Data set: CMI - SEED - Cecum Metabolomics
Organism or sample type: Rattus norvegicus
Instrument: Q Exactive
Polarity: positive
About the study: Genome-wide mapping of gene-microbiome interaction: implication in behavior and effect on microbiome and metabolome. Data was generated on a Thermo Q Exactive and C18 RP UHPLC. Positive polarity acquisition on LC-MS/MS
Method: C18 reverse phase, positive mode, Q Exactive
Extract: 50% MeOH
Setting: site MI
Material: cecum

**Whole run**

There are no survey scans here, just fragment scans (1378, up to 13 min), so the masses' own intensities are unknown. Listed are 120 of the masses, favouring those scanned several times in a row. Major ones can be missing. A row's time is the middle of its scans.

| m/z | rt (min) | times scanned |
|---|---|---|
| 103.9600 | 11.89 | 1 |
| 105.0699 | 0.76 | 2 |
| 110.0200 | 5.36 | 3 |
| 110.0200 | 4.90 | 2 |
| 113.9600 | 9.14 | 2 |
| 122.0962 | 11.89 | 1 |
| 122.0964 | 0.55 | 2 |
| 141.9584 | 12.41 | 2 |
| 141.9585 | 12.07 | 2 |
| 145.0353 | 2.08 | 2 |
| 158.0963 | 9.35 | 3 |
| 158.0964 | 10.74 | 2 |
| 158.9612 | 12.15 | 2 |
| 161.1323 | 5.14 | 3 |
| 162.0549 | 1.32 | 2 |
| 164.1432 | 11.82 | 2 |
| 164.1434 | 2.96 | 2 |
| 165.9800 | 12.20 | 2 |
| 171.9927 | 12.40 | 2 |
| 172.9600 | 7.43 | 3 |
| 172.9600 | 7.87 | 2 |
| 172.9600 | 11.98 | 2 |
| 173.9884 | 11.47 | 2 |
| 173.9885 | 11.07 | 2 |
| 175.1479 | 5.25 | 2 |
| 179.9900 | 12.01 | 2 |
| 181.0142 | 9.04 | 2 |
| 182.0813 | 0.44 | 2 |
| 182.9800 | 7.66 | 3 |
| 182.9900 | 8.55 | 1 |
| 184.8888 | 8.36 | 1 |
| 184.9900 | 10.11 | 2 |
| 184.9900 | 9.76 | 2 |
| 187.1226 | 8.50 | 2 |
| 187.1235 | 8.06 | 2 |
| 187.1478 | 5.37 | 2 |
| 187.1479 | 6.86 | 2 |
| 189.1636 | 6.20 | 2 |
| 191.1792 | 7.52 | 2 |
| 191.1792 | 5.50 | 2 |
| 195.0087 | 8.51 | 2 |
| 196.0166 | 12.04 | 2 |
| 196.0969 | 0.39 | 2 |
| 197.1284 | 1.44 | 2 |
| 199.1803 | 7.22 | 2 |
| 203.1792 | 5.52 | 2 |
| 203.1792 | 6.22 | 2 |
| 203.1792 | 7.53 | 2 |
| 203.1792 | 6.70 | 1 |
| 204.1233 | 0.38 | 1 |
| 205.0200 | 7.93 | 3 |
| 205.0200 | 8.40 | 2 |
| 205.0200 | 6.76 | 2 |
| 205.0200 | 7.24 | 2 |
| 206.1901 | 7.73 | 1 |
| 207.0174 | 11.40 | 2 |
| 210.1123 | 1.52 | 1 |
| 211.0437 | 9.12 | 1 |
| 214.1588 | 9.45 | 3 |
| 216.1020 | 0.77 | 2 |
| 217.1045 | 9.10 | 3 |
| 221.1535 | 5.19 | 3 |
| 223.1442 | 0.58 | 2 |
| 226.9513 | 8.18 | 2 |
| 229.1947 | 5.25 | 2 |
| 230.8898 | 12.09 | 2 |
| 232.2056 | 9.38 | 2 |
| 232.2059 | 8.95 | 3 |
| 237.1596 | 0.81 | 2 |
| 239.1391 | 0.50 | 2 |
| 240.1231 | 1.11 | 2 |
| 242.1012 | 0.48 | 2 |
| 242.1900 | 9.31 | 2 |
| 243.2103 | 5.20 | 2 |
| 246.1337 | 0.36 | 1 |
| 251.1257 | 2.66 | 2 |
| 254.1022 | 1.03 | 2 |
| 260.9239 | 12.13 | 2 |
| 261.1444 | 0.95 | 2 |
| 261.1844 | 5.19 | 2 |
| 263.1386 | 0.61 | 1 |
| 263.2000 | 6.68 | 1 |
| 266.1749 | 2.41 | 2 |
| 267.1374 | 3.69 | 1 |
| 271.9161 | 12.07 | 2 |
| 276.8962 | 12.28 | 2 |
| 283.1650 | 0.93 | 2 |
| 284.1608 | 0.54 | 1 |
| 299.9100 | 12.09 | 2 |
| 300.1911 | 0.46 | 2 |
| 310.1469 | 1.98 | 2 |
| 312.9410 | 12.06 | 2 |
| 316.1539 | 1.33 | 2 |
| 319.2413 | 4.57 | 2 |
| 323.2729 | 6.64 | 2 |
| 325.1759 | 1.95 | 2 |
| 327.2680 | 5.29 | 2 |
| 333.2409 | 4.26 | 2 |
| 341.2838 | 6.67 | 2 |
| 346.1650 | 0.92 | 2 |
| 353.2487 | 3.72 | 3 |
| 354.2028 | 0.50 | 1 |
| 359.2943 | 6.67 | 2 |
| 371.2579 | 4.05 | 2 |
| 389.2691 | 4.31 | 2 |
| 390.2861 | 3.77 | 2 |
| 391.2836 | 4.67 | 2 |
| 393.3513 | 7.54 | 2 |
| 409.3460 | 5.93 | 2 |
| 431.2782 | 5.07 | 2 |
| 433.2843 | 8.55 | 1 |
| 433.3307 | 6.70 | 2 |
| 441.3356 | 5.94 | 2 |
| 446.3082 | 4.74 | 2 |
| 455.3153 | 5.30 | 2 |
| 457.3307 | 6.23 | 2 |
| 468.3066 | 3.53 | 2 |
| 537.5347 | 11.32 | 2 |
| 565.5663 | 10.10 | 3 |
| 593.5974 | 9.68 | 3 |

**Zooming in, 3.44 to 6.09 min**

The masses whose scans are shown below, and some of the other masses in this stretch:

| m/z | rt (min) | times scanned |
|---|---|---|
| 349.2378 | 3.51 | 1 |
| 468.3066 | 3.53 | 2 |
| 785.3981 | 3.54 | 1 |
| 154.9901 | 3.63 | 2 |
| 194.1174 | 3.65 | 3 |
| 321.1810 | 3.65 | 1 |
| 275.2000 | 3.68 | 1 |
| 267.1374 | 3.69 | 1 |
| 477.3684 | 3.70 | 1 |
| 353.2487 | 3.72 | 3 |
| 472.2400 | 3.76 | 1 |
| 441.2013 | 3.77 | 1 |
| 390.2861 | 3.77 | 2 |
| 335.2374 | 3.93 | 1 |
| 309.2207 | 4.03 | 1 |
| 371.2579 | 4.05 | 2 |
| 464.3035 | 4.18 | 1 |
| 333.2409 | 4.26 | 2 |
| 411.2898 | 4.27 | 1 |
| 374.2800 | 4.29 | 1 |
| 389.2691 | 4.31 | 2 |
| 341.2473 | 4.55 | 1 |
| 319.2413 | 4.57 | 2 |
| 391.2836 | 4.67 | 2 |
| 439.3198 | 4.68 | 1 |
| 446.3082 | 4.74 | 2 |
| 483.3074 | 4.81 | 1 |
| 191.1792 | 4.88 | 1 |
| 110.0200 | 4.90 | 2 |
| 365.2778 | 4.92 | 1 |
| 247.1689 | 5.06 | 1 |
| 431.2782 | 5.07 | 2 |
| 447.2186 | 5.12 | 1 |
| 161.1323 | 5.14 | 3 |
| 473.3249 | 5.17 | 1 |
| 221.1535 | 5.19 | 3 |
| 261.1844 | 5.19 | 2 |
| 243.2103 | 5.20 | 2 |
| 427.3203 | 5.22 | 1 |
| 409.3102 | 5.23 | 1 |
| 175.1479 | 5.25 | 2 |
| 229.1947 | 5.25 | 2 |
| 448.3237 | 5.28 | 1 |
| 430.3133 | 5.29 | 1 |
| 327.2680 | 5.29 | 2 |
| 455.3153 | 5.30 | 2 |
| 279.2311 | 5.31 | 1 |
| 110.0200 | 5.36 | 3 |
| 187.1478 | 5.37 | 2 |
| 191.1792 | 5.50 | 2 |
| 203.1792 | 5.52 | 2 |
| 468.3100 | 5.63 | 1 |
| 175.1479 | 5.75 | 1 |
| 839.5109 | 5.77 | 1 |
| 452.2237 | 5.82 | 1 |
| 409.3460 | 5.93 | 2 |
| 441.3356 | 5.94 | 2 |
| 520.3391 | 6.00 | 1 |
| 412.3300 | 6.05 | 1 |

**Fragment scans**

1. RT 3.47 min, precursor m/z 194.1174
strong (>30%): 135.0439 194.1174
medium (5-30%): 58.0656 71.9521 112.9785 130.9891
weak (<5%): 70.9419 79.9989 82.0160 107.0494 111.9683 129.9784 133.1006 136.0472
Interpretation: C11H16NO2+; most likely C11H16NO2 as [M]+. No structure assigned. Estimated probability 0.81.
Structure candidates for C11H16NO2 [M]+, most likely first: (4-carboxyphenyl)methyl-trimethylazanium, C[N+](C)(C)Cc1ccc(C(=O)O)cc1, p=48% | (3-carboxyphenyl)methyl-trimethylazanium, C[N+](C)(C)Cc1cccc(C(=O)O)c1, p=3% | something else, p=49%
Peaks: 58.0656 = C3H8N+ | 135.0439 = C8H7O2+ | 194.1174 = C11H16NO2+ (precursor)

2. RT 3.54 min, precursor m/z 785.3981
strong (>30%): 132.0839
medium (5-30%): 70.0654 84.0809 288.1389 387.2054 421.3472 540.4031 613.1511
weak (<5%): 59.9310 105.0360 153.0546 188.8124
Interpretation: C38H57N8O8S+; most likely C38H56N8O8S as [M+H]+. No structure assigned. A better scan would help confirm this. Estimated probability 0.71.
Peaks: 70.0654 = C4H8N+ | 84.0809 = C5H10N+ | 105.0360 = C4H9OS+ | 132.0839 = C6H14NS+

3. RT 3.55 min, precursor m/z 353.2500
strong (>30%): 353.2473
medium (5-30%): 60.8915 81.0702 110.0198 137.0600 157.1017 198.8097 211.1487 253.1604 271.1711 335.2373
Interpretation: Fragments with one fitting formula: 137.0600 C8H9O2+, 81.0702 C6H9+.

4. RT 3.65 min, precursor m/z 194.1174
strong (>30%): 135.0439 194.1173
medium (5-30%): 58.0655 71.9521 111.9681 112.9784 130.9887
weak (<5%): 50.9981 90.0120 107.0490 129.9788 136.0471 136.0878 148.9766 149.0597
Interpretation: C11H16NO2+; most likely C11H16NO2 as [M]+. No structure assigned. Estimated probability 0.81.
Structure candidates for C11H16NO2 [M]+, most likely first: (4-carboxyphenyl)methyl-trimethylazanium, C[N+](C)(C)Cc1ccc(C(=O)O)cc1, p=48% | (3-carboxyphenyl)methyl-trimethylazanium, C[N+](C)(C)Cc1cccc(C(=O)O)c1, p=3% | something else, p=49%
Peaks: 58.0655 = C3H8N+ | 107.0490 = C7H7O+ | 135.0439 = C8H7O2+ | 194.1173 = C11H16NO2+ (precursor)

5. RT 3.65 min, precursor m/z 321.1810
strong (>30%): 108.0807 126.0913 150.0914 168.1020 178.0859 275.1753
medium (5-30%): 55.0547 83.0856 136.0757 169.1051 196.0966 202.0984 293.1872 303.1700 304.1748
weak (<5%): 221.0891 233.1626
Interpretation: C17H25N2O4+; most likely C17H24N2O4 as [M+H]+. No structure assigned. Estimated probability 0.92.
Peaks: 55.0547 = C4H7+ | 83.0856 = C6H11+ | 108.0807 = C7H10N+ | 126.0913 = C7H12NO+ | 136.0757 = C8H10NO+ | 150.0914 = C9H12NO+ | 168.1020 = C9H14NO2+ | 178.0859 = C10H12NO2+ | 196.0966 = C10H14NO3+ | 275.1753 = C16H23N2O2+ | 303.1700 = C17H23N2O3+

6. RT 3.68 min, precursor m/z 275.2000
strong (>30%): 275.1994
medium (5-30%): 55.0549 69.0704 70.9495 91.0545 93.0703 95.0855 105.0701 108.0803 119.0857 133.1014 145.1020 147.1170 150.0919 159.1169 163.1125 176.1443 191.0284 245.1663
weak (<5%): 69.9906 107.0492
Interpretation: Ion formula C18H27O2+; adduct and structure open. Estimated probability 1.00.
Peaks: 55.0549 = C4H7+ | 69.0704 = C5H9+ | 91.0545 = C7H7+ | 93.0703 = C7H9+ | 95.0855 = C7H11+ | 105.0701 = C8H9+ | 107.0492 = C7H7O+ | 119.0857 = C9H11+ | 133.1014 = C10H13+ | 145.1020 = C11H13+ | 147.1170 = C11H15+ | 159.1169 = C12H15+ | 163.1125 = C11H15O+ | 275.1994 = C18H27O2+ (precursor)

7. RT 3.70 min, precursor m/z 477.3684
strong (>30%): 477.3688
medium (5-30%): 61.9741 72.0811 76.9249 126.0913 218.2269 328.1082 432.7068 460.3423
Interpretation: C28H49N2O4+; most likely C28H48N2O4 as [M+H]+. No structure assigned. Estimated probability 0.76. Class: Steroids and steroid derivatives.
Structure candidates for C28H48N2O4 [M+H]+, most likely first: CC(CCC(=O)NCCCCN)C1CCC2C3C(=O)C(O)C4CC(O)CCC4(C)C3CCC12C (in silico), p=11% | CC(CCC(=O)NCCCCN)C1CCC2C3C(O)CC4CC(=O)CCC4(C)C3CC(O)C12C (in silico), p=5% | something else, p=84%
Peaks: 72.0811 = C4H10N+ | 126.0913 = C7H12NO+ | 460.3423 = C28H46NO4+ | 477.3688 = C28H49N2O4+ (precursor)

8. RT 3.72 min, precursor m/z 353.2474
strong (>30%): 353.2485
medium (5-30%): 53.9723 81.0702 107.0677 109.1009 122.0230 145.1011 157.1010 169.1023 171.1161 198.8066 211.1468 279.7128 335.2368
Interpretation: Tentative composition C24H33O2+. Estimated probability 0.82.
Structure candidates, most likely first: CCC1CC2=CC(=O)CCC2C2CCC3(C)C(C4CC4C34C=CCO4)C12 as [M+H]+, p=9% | CC=C(C)C1C(C=CC=C(C)C(=O)CC)C2CC3OC3(C)CC2C2OC21C as [M+H-H2O]+, p=7% | CCC12CCC3C4CCC(=O)C=C4CC(C)C3C1C1CC1C21C=CCO1 as [M+H]+, p=5% | C=CC1CC2=CC(=O)CCC2C2CCC3(C)C(C4CC4C34CCCO4)C12 as [M+H]+, p=5% | something else, p=74%
Peaks: 81.0702 = C6H9+ | 109.1009 = C8H13+ | 145.1011 = C11H13+ | 157.1010 = C12H13+ | 171.1161 = C13H15+ | 335.2368 = C24H31O+ | 353.2485 = C24H33O2+ (precursor)

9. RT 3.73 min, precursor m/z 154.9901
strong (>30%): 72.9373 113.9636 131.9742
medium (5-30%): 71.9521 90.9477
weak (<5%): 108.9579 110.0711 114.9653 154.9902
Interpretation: Reads as inorganic or metal-containing ion. Estimated probability 0.80.

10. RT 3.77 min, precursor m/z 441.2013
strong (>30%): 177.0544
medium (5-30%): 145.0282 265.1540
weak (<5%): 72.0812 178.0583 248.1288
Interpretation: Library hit: Diferuloyl putrescine; C24H28N2O6; [M+H]+; COc1cc(C=CC(=O)NCCCCNC(=O)C=Cc2ccc(O)c(OC)c2)ccc1O. A positional isomer or stereoisomer could give the same spectrum. Compound class: Phenols.
Peaks: 145.0282 = C9H5O2+ | 177.0544 = C10H9O3+ feruloyl acylium | 248.1288 = C14H18NO3+ (piece *CCCCNC(=O)C=Cc1ccc(O)c(OC)c1) | 265.1540 = C14H21N2O3+ (piece *NCCCCNC(=O)C=Cc1ccc(O)c(OC)c1)

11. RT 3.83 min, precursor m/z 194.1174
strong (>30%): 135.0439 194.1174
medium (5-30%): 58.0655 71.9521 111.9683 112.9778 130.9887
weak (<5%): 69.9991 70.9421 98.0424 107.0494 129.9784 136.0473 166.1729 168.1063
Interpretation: C11H16NO2+; most likely C11H16NO2 as [M]+. No structure assigned. Estimated probability 0.81.
Structure candidates for C11H16NO2 [M]+, most likely first: (4-carboxyphenyl)methyl-trimethylazanium, C[N+](C)(C)Cc1ccc(C(=O)O)cc1, p=48% | (3-carboxyphenyl)methyl-trimethylazanium, C[N+](C)(C)Cc1cccc(C(=O)O)c1, p=3% | something else, p=49%
Peaks: 58.0655 = C3H8N+ | 135.0439 = C8H7O2+ | 194.1174 = C11H16NO2+ (precursor)

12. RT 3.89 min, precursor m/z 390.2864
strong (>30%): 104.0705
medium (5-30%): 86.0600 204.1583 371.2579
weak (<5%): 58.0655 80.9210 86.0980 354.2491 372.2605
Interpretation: Tentative composition C20H40NO6+. A better scan would help confirm this. Estimated probability 0.66.
Peaks: 58.0655 = C3H8N+ | 86.0600 = C4H8NO+ | 104.0705 = C4H10NO2+ | 204.1583 = C10H22NO3+

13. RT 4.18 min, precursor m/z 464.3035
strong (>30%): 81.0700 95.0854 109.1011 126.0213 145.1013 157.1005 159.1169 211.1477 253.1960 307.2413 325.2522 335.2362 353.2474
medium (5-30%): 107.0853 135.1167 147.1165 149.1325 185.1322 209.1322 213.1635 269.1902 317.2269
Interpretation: Fragments with one fitting formula: 159.1169 C12H15+, 157.1005 C12H13+, 149.1325 C11H17+, 147.1165 C11H15+, 145.1013 C11H13+, 135.1167 C10H15+, 109.1011 C8H13+, 107.0853 C8H11+, 95.0854 C7H11+, 81.0700 C6H9+.

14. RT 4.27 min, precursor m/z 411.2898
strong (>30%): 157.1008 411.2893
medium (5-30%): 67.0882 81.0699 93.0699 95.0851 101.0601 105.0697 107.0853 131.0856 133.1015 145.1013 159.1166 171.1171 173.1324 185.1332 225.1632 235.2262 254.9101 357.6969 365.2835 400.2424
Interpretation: Tentative composition C27H39O3+. Estimated probability 0.82. Class: Steroids and steroid derivatives.
Peaks: 81.0699 = C6H9+ | 93.0699 = C7H9+ | 95.0851 = C7H11+ | 101.0601 = C5H9O2+ | 105.0697 = C8H9+ | 107.0853 = C8H11+ | 131.0856 = C10H11+ | 133.1015 = C10H13+ | 145.1013 = C11H13+ | 157.1008 = C12H13+ | 159.1166 = C12H15+ | 171.1171 = C13H15+ | 173.1324 = C13H17+ | 185.1332 = C14H17+ | 225.1632 = C17H21+ | 365.2835 = C26H37O+ | 411.2893 = C27H39O3+ (precursor)

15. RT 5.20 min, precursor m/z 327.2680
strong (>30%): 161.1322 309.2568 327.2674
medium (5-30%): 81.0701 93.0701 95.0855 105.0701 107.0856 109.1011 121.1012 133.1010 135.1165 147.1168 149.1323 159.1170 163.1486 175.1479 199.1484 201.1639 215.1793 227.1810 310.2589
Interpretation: Ion formula C23H35O+; adduct and structure open. Estimated probability 1.00. Class: Steroids and steroid derivatives.
Structure candidates for C23H34O [M+H]+, most likely first: C=C1C=CCC23CCC4C(CCC5CC(O)CCC54C)C2CCC13, p=7% | C#CC(C)C1CCC2C3CC=C4CC(O)CCC4(C)C3CCC12C, p=6% | CC1CC(O)CC2CCC3=C4CCC5CCCCC5C4=CCC3C12, p=3% | something else, p=84%
Peaks: 81.0701 = C6H9+ | 93.0701 = C7H9+ | 95.0855 = C7H11+ | 105.0701 = C8H9+ | 107.0856 = C8H11+ | 109.1011 = C8H13+ | 121.1012 = C9H13+ | 133.1010 = C10H13+ | 135.1165 = C10H15+ | 147.1168 = C11H15+ | 149.1323 = C11H17+ | 159.1170 = C12H15+ | 161.1322 = C12H17+ | 163.1486 = C12H19+ | 175.1479 = C13H19+ | 199.1484 = C15H19+ | 201.1639 = C15H21+ | 215.1793 = C16H23+ | 309.2568 = C23H33+ | 327.2674 = C23H35O+ (precursor)

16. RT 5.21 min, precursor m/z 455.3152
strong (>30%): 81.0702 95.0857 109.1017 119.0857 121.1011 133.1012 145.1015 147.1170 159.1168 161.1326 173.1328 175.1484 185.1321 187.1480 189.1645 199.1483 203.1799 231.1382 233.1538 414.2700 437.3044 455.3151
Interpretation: Level 3: related to the [M+H-H2O]+ ion of Asiatic Acid, CC1CCC2(C(=O)O)CCC3(C)C(=CCC4C5(C)CC(O)C(O)C(C)(CO)C5CCC43C)C2C1C, with -CH4 (-16.0313 Da). Ion formula C29H43O4+. The scaffold is a hypothesis.
Peaks: 81.0702 = C6H9+ | 95.0857 = C7H11+ | 109.1017 = C8H13+ | 119.0857 = C9H11+ | 121.1011 = C9H13+ | 133.1012 = C10H13+ | 145.1015 = C11H13+ | 147.1170 = C11H15+ | 159.1168 = C12H15+ | 161.1326 = C12H17+ | 173.1328 = C13H17+ | 175.1484 = C13H19+ | 185.1321 = C14H17+ | 187.1480 = C14H19+ | 189.1645 = C14H21+ | 199.1483 = C15H19+ | 203.1799 = C15H23+ | 231.1382 = C15H19O2+ | 437.3044 = C29H41O3+ | 455.3151 = C29H43O4+ (precursor)

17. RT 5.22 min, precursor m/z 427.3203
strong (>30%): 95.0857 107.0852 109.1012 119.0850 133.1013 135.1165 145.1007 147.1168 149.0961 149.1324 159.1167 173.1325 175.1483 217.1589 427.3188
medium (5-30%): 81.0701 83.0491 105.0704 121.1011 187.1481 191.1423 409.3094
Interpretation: Ion formula C28H43O3+; adduct and structure open. Estimated probability 1.00.
Peaks: 81.0701 = C6H9+ | 83.0491 = C5H7O+ | 95.0857 = C7H11+ | 105.0704 = C8H9+ | 107.0852 = C8H11+ | 109.1012 = C8H13+ | 119.0850 = C9H11+ | 121.1011 = C9H13+ | 133.1013 = C10H13+ | 135.1165 = C10H15+ | 145.1007 = C11H13+ | 147.1168 = C11H15+ | 149.0961 = C10H13O+ | 149.1324 = C11H17+ | 159.1167 = C12H15+ | 173.1325 = C13H17+ | 175.1483 = C13H19+ | 187.1481 = C14H19+ | 191.1423 = C13H19O+ | 217.1589 = C15H21O+ | 409.3094 = C28H41O2+ | 427.3188 = C28H43O3+ (precursor)

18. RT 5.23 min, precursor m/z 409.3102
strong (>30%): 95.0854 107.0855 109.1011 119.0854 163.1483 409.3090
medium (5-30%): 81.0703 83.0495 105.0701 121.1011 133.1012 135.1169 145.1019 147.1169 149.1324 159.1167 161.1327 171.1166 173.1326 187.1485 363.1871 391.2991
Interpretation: Ion formula C28H41O2+; adduct and structure open. Estimated probability 0.98.
Peaks: 81.0703 = C6H9+ | 83.0495 = C5H7O+ | 95.0854 = C7H11+ | 105.0701 = C8H9+ | 107.0855 = C8H11+ | 109.1011 = C8H13+ | 119.0854 = C9H11+ | 121.1011 = C9H13+ | 133.1012 = C10H13+ | 135.1169 = C10H15+ | 145.1019 = C11H13+ | 147.1169 = C11H15+ | 149.1324 = C11H17+ | 159.1167 = C12H15+ | 161.1327 = C12H17+ | 163.1483 = C12H19+ | 171.1166 = C13H15+ | 173.1326 = C13H17+ | 187.1485 = C14H19+ | 391.2991 = C28H39O+ | 409.3090 = C28H41O2+ (precursor)

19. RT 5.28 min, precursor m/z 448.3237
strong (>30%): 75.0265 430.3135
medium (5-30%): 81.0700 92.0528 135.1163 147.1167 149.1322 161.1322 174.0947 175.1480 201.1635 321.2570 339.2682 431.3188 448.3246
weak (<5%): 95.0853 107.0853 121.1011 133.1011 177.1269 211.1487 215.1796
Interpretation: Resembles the [M+H-H2O]+ spectrum of Met-HDCA (CSCCC(NC(=O)CCC(C)C1CCC2C3CC(O)C4CC(O)CCC4(C)C3CCC12C)C(=O)O, m/z 506.3299); the precursor differs by -C2H2O2. Ion formula C27H46NO2S+. The link is tentative.
Peaks: 75.0265 = C3H7S+ | 81.0700 = C6H9+ | 92.0528 = C3H10NS+ | 95.0853 = C7H11+ | 107.0853 = C8H11+ | 121.1011 = C9H13+ | 133.1011 = C10H13+ | 135.1163 = C10H15+ | 147.1167 = C11H15+ | 149.1322 = C11H17+ | 161.1322 = C12H17+ | 174.0947 = C8H16NOS+ | 175.1480 = C13H19+ | 177.1269 = C12H17O+ | 201.1635 = C15H21+ | 211.1487 = C16H19+ | 215.1796 = C16H23+ | 321.2570 = C24H33+ | 339.2682 = C24H35O+ | 430.3135 = C27H44NOS+ | 448.3246 = C27H46NO2S+ (precursor)

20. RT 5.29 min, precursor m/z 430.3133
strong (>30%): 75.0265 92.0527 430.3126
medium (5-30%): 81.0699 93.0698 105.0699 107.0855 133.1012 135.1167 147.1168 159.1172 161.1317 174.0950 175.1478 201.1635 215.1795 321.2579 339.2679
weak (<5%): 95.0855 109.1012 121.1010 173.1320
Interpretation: Tentative composition C27H44NOS+. May be an in-source fragment. Estimated probability 0.61.
Peaks: 75.0265 = C3H7S+ | 81.0699 = C6H9+ | 92.0527 = C3H10NS+ | 93.0698 = C7H9+ | 105.0699 = C8H9+ | 107.0855 = C8H11+ | 133.1012 = C10H13+ | 135.1167 = C10H15+ | 147.1168 = C11H15+ | 159.1172 = C12H15+ | 161.1317 = C12H17+ | 174.0950 = C8H16NOS+ | 175.1478 = C13H19+ | 201.1635 = C15H21+ | 215.1795 = C16H23+ | 321.2579 = C24H33+ | 339.2679 = C24H35O+ | 430.3126 = C27H44NOS+ (precursor)

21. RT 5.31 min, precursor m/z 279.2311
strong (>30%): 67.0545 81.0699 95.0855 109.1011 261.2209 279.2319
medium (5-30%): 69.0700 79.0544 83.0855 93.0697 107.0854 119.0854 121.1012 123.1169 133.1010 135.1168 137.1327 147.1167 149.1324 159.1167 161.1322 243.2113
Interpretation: Ion formula C18H31O2+; adduct and structure open. Estimated probability 1.00. Class: Fatty Acyls.
Peaks: 67.0545 = C5H7+ | 69.0700 = C5H9+ | 79.0544 = C6H7+ | 81.0699 = C6H9+ | 83.0855 = C6H11+ | 93.0697 = C7H9+ | 95.0855 = C7H11+ | 107.0854 = C8H11+ | 109.1011 = C8H13+ | 119.0854 = C9H11+ | 121.1012 = C9H13+ | 123.1169 = C9H15+ | 133.1010 = C10H13+ | 135.1168 = C10H15+ | 137.1327 = C10H17+ | 147.1167 = C11H15+ | 149.1324 = C11H17+ | 161.1322 = C12H17+ | 243.2113 = C18H27+ | 261.2209 = C18H29O+ | 279.2319 = C18H31O2+ (precursor)

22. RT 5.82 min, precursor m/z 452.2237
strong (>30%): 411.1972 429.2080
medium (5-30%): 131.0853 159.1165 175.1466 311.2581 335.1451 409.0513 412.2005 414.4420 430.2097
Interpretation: Fragments with one fitting formula: 159.1165 C12H15+, 131.0853 C10H11+.

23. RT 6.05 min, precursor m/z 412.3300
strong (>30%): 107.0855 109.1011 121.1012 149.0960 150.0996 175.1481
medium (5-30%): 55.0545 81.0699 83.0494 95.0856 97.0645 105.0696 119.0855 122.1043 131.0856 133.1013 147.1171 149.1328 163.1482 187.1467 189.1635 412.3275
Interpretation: Fragments with one fitting formula: 163.1482 C12H19+, 149.1328 C11H17+, 149.0960 C10H13O+, 147.1171 C11H15+, 133.1013 C10H13+, 131.0856 C10H11+, 121.1012 C9H13+, 119.0855 C9H11+, 109.1011 C8H13+, 107.0855 C8H11+, 105.0696 C8H9+, 97.0645 C6H9O+, 95.0856 C7H11+, 83.0494 C5H7O+, 81.0699 C6H9+, 55.0545 C4H7+.

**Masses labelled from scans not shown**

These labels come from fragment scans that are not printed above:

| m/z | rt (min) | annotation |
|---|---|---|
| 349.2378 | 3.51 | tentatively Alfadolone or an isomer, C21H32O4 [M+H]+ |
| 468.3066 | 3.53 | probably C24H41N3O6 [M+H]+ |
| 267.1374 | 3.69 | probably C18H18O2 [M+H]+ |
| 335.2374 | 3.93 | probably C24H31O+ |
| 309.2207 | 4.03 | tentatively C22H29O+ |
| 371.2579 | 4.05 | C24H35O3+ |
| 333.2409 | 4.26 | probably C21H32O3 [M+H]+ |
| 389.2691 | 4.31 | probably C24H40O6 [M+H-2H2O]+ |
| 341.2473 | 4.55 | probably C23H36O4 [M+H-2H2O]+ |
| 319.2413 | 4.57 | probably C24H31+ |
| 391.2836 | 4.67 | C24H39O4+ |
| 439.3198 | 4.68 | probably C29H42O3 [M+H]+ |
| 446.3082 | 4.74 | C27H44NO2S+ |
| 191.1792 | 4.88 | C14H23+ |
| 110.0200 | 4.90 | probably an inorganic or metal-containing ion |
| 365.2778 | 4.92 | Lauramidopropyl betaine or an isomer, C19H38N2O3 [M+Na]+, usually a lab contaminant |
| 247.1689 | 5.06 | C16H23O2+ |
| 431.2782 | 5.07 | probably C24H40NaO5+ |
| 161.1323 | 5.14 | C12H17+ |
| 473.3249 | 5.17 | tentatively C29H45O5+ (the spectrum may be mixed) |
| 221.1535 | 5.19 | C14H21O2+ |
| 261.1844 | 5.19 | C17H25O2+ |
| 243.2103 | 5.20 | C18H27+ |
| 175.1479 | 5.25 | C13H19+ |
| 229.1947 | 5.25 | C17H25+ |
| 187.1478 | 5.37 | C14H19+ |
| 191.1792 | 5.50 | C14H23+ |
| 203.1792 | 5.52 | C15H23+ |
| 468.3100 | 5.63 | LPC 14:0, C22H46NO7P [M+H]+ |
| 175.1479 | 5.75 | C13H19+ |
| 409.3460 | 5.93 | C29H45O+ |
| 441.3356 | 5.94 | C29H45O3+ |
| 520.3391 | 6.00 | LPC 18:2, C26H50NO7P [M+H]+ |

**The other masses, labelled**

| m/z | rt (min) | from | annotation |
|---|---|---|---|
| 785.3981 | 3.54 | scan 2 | probably C38H56N8O8S [M+H]+ |
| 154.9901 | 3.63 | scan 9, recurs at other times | probably an inorganic or metal-containing ion (perhaps background, or a peak's tail) |
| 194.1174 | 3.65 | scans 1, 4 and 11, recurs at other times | probably C11H16NO2 [M]+ (perhaps background, or a peak's tail) |
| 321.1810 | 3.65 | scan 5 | probably C17H24N2O4 [M+H]+ |
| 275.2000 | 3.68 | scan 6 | C18H27O2+ |
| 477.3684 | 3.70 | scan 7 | probably C28H48N2O4 [M+H]+ |
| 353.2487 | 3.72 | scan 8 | tentatively C24H33O2+ |
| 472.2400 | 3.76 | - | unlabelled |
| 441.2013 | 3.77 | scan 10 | putatively Diferuloyl putrescine, C24H28N2O6 [M+H]+ |
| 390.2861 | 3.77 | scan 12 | tentatively C20H40NO6+ |
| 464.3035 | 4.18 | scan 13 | unlabelled |
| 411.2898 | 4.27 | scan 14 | tentatively C27H39O3+ |
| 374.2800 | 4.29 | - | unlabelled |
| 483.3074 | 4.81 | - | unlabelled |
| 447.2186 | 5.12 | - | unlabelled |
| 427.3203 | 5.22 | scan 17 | C28H43O3+ |
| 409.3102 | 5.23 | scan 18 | C28H41O2+ |
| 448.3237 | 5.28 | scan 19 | C27H46NO2S+ |
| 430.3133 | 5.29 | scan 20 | tentatively C27H44NOS+ |
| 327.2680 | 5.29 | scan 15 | C23H35O+ |
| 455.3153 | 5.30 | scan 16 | C29H43O4+ |
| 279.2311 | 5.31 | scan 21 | C18H31O2+ |
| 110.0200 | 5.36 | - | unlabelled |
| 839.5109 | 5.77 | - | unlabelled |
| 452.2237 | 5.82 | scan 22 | unlabelled |
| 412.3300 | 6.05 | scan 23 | unlabelled |